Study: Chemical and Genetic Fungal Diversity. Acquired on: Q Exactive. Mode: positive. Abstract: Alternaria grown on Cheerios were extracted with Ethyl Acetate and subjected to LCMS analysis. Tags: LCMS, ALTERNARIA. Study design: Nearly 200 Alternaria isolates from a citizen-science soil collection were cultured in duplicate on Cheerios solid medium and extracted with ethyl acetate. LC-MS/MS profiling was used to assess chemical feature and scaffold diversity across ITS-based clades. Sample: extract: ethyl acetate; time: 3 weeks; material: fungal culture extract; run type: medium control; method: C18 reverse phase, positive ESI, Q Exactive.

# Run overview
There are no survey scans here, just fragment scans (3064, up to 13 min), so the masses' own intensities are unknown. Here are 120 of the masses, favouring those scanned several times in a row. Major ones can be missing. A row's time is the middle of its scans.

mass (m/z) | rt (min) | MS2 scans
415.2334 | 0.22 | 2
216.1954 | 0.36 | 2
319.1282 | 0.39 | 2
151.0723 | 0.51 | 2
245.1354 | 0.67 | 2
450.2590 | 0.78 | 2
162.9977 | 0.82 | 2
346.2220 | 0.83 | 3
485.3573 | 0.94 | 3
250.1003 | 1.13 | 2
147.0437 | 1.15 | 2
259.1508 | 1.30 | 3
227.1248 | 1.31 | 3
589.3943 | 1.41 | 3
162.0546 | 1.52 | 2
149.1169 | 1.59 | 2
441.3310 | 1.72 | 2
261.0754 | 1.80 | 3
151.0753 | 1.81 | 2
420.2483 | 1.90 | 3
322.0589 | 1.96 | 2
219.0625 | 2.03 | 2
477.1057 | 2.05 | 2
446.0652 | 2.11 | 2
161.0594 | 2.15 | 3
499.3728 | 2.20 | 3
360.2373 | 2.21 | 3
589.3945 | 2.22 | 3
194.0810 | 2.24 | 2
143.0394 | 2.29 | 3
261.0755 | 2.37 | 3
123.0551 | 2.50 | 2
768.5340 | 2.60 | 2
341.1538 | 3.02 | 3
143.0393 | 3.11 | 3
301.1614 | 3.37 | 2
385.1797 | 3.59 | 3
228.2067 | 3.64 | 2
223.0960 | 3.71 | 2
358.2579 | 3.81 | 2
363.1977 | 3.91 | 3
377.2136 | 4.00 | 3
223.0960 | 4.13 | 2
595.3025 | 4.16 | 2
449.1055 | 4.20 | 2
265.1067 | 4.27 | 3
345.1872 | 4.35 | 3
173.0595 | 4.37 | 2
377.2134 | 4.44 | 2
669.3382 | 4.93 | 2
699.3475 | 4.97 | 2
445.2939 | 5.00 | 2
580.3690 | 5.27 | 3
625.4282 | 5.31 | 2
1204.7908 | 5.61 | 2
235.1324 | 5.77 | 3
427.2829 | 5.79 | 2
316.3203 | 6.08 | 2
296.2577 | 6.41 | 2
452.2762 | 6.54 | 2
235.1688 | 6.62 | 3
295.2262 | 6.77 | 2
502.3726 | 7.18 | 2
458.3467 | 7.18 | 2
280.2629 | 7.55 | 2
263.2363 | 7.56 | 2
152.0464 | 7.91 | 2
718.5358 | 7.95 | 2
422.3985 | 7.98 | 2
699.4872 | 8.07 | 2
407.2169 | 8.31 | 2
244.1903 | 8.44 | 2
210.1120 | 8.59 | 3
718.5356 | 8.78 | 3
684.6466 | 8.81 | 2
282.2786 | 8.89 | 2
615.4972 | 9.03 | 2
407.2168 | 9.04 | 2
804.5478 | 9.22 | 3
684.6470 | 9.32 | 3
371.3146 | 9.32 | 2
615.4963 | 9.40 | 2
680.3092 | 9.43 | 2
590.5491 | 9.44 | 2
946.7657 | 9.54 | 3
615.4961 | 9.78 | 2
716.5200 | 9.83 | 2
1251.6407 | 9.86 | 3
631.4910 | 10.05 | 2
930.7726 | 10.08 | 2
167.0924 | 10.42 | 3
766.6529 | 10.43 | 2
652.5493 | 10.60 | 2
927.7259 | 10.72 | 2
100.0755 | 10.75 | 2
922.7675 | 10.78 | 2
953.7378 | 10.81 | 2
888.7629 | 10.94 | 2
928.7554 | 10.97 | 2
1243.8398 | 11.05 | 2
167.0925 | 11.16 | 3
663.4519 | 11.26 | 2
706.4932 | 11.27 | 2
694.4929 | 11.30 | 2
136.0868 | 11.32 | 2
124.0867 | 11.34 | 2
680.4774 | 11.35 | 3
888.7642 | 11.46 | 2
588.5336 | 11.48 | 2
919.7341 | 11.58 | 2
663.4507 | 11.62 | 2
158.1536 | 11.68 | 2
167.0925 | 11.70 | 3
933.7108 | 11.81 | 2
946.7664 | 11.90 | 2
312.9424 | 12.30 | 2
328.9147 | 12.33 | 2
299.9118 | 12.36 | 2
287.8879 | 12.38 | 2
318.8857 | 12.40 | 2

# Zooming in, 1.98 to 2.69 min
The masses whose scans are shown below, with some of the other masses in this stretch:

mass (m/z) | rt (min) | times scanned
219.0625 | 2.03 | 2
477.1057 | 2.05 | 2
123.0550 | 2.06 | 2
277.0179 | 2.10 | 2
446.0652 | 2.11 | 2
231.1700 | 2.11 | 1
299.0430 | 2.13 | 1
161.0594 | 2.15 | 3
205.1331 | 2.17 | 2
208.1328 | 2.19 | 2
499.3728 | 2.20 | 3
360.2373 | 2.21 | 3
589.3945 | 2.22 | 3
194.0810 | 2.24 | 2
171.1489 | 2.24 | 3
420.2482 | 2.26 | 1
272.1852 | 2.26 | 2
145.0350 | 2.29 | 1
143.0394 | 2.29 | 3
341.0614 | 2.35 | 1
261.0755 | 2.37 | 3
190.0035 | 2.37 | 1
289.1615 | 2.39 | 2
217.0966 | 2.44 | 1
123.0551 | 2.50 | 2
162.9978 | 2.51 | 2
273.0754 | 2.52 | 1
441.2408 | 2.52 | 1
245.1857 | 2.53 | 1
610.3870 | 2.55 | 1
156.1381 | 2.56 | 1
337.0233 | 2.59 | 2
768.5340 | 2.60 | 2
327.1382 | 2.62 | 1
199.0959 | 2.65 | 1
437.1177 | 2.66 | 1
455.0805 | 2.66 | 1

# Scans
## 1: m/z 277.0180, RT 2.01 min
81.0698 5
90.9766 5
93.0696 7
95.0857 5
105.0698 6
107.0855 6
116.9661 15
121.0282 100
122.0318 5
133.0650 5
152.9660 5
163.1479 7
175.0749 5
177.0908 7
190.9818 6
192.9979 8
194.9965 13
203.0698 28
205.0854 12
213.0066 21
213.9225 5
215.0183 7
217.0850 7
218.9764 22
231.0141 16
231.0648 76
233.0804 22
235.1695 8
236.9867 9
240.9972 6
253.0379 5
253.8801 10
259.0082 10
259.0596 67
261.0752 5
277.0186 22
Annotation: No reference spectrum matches. No formula scored well.

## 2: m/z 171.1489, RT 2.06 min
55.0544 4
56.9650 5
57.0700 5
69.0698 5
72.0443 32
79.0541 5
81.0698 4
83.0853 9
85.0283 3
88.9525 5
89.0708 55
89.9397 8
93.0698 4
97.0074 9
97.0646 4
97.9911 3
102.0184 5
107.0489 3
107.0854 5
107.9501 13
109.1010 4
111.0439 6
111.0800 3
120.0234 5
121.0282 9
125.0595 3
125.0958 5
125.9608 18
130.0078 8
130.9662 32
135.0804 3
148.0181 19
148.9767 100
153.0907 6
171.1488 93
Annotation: Tentative composition C9H19N2O+.

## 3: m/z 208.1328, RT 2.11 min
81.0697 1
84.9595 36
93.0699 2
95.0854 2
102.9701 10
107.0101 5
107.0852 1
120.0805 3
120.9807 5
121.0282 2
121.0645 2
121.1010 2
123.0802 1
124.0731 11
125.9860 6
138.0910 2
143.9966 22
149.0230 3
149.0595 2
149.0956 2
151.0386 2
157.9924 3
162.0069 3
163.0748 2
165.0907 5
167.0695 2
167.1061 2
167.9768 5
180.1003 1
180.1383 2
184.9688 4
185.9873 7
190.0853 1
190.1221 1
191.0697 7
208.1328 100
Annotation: Tentative composition C12H18NO2+.

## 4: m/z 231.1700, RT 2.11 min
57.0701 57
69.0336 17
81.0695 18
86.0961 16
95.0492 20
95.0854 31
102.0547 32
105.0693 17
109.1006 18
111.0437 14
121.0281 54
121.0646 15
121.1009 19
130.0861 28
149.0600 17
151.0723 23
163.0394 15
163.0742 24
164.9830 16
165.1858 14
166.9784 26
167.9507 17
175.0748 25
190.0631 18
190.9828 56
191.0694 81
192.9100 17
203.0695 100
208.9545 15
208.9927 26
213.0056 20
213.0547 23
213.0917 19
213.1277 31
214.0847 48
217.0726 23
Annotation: Tentative composition C11H23N2O3+. A better scan would help confirm this.

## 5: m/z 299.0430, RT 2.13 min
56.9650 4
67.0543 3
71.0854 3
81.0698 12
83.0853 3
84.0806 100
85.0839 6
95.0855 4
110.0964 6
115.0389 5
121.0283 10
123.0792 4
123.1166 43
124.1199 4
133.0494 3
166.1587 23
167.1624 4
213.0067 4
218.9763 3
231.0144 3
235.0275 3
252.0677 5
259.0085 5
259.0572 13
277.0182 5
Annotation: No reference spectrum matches. Formula candidates: C13H16ClN2S2+ 0.11. Small ions: 84.0806 C5H10N+, 81.0698 C6H9+.

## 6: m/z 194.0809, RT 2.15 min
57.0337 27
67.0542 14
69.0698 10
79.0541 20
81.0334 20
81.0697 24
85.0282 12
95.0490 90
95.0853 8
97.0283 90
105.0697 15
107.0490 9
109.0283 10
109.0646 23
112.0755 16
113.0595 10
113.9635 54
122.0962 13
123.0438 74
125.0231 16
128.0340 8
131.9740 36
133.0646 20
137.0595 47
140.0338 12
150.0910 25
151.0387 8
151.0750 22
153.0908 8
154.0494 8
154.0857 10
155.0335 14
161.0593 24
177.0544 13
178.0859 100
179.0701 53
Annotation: Composition C10H12NO3+; not identified further. A better scan would help confirm this.
Annotated peaks: 57.0337 = C3H5O+; 67.0542 = C5H7+; 69.0698 = C5H9+; 79.0541 = C6H7+; 81.0334 = C5H5O+; 81.0697 = C6H9+; 85.0282 = C4H5O2+; 95.0490 = C6H7O+; 95.0853 = C7H11+; 97.0283 = C5H5O2+; 105.0697 = C8H9+; 107.0490 = C7H7O+; 109.0283 = C6H5O2+; 109.0646 = C7H9O+; 112.0755 = C6H10NO+; 113.0595 = C6H9O2+; 122.0962 = C8H12N+; 123.0438 = C7H7O2+; 125.0231 = C6H5O3+; 128.0340 = C5H6NO3+; 133.0646 = C9H9O+; 137.0595 = C8H9O2+; 140.0338 = C6H6NO3+; 150.0910 = C9H12NO+; 151.0387 = C8H7O3+; 151.0750 = C9H11O2+; 154.0494 = C7H8NO3+; 177.0544 = C10H9O3+

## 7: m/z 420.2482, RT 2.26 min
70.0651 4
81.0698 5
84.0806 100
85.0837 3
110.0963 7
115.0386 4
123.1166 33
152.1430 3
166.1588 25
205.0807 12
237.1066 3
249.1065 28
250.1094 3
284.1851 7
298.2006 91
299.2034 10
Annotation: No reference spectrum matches. Formula candidates: C22H34N3O5+ 0.33. Small ions: 166.1588 C11H20N+, 123.1166 C9H15+, 110.0963 C7H12N+, 84.0806 C5H10N+.

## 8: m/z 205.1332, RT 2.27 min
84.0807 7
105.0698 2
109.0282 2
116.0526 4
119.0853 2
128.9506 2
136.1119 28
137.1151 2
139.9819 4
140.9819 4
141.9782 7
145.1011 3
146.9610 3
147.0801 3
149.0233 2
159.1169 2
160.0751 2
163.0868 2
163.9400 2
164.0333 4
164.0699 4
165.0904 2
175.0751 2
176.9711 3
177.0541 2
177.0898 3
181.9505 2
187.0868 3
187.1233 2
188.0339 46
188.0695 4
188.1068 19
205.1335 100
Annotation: C12H17N2O+; most likely C12H16N2O as [M+H]+. No structure assigned.
Annotated peaks: 84.0807 = C5H10N+; 136.1119 = C9H14N+; 145.1011 = C11H13+; 147.0801 = C10H11O+; 160.0751 = C10H10NO+; 187.1233 = C12H15N2+; 188.1068 = C12H14NO+; 205.1335 = C12H17N2O+ (precursor)

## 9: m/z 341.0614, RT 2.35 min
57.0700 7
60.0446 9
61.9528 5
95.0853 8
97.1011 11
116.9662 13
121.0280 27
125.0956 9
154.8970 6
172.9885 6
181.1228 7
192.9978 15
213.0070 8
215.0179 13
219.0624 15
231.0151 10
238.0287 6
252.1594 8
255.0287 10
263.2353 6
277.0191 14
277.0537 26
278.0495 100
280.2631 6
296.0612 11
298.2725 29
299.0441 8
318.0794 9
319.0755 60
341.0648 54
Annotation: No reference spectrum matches. No formula scored well. Small ions: 125.0956 C8H13O+, 97.1011 C7H13+, 95.0853 C7H11+, 60.0446 C2H6NO+, 57.0700 C4H9+.

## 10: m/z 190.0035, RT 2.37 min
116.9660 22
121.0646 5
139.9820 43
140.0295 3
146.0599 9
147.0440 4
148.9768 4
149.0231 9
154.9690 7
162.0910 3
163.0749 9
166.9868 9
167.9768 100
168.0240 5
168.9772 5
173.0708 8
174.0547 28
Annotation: Reads as inorganic or metal-containing ion.

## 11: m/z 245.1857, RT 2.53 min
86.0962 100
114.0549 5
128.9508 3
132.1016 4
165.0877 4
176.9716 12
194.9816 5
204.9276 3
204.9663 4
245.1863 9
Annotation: C12H25N2O3+; most likely C12H24N2O3 as [M+H]+. No structure assigned. Likely class: Carboxylic acids and derivatives. A better scan would help confirm this.
Annotated peaks: 86.0962 = C5H12N+; 114.0549 = C5H8NO2+; 132.1016 = C6H14NO2+; 245.1863 = C12H25N2O3+ (precursor)
Chance of each structure for C12H24N2O3 [M+H]+: Leucylleucine, CC(C)CC(N)C(=O)NC(CC(C)C)C(=O)O: 0.15; H-Leu-Ile-OH, CCC(C)C(NC(=O)C(N)CC(C)C)C(=O)O: 0.07; 2-[(3-amino-4-methylpentanoyl)amino]-4-methylpentanoic acid, CC(C)CC(NC(=O)CC(N)C(C)C)C(=O)O: 0.03; other: 0.75

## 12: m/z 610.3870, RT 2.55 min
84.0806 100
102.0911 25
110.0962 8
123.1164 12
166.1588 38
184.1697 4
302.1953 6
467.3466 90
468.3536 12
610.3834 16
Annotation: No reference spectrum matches. No formula scored well. Small ions: 166.1588 C11H20N+, 123.1164 C9H15+, 110.0962 C7H12N+, 102.0911 C5H12NO+, 84.0806 C5H10N+.

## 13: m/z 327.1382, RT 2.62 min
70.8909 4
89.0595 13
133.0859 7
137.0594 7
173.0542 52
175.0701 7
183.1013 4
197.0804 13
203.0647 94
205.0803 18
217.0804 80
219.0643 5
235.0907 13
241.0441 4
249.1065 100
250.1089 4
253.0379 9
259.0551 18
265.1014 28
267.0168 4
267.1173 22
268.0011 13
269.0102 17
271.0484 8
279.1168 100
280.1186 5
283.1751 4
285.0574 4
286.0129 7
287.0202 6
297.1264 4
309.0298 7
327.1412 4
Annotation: Tentative composition C10H20N6NaO5+.
Annotated peaks: 89.0595 = C4H9O2+; 133.0859 = C6H13O3+; 203.0647 = C5H9N5O4+•; 205.0803 = C6H10N6NaO+; 235.0907 = C7H12N6NaO2+; 249.1065 = C8H14N6NaO2+; 265.1014 = C8H14N6NaO3+; 267.1173 = C8H16N6NaO3+; 279.1168 = C9H16N6NaO3+; 327.1412 = C10H20N6NaO5+ (precursor)

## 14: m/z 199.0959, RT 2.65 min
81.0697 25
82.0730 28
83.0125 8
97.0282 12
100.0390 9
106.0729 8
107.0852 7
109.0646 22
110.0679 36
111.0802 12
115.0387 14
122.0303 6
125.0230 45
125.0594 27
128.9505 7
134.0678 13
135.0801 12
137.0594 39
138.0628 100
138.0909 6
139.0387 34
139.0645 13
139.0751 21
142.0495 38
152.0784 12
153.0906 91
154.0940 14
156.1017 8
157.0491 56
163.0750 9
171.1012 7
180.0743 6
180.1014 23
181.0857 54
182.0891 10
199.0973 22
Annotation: C10H15O4+; most likely C10H14O4 as [M+H]+. No structure assigned.
Annotated peaks: 81.0697 = C6H9+; 83.0125 = C4H3O2+; 97.0282 = C5H5O2+; 107.0852 = C8H11+; 109.0646 = C7H9O+; 111.0802 = C7H11O+; 115.0387 = C5H7O3+; 125.0230 = C6H5O3+; 125.0594 = C7H9O2+; 135.0801 = C9H11O+; 137.0594 = C8H9O2+; 139.0387 = C7H7O3+; 139.0751 = C8H11O2+; 153.0906 = C9H13O2+; 157.0491 = C7H9O4+; 163.0750 = C10H11O2+; 171.1012 = C9H15O3+; 181.0857 = C10H13O3+; 199.0973 = C10H15O4+ (precursor)

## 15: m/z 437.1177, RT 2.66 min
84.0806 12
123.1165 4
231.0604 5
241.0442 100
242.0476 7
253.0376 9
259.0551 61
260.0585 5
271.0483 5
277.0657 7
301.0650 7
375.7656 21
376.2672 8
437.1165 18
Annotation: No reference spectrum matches. Formula candidates: C19H21N2O10+ 0.61. If right, neutral C19H20N2O10, [M+H]+. If C19H21N2O10+: fragment formulas: 301.0650 C11H13N2O8+, 277.0657 C9H13N2O8+, 259.0551 C9H11N2O7+, 241.0442 C9H9N2O6+, 231.0604 C8H11N2O6+, 123.1165 C9H15+, 84.0806 C5H10N+.

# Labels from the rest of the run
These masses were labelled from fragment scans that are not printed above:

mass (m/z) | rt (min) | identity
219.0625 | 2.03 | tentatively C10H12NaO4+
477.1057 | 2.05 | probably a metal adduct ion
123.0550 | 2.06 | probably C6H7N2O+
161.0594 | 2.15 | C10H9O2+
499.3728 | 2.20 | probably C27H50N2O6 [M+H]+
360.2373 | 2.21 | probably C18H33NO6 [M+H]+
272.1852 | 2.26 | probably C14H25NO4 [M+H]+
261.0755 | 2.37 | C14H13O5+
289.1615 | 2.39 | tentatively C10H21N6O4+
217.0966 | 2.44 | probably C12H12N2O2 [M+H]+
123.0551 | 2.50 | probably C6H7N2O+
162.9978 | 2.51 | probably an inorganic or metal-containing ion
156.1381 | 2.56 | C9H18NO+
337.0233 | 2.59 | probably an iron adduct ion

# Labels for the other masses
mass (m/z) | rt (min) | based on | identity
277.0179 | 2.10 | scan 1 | unknown
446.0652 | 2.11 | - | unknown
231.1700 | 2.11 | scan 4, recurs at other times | tentatively C11H23N2O3+ (perhaps background, or a peak's tail)
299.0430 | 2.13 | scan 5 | unknown
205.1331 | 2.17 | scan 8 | probably C12H16N2O [M+H]+
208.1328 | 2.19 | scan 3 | tentatively C12H18NO2+
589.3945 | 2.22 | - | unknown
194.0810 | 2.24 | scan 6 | probably C10H12NO3+
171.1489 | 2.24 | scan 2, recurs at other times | tentatively C9H19N2O+ (perhaps background, or a peak's tail)
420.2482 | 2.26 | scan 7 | unknown
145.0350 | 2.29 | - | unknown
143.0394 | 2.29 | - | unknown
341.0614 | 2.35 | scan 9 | unknown
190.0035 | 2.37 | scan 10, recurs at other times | probably an inorganic or metal-containing ion (perhaps background, or a peak's tail)
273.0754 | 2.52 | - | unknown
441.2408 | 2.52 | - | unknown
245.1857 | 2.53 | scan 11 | probably C12H24N2O3 [M+H]+
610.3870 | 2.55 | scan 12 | unknown
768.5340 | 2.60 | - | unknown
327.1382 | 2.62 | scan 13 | tentatively C10H20N6NaO5+
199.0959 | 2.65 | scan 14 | probably C10H14O4 [M+H]+
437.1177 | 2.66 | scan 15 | unknown
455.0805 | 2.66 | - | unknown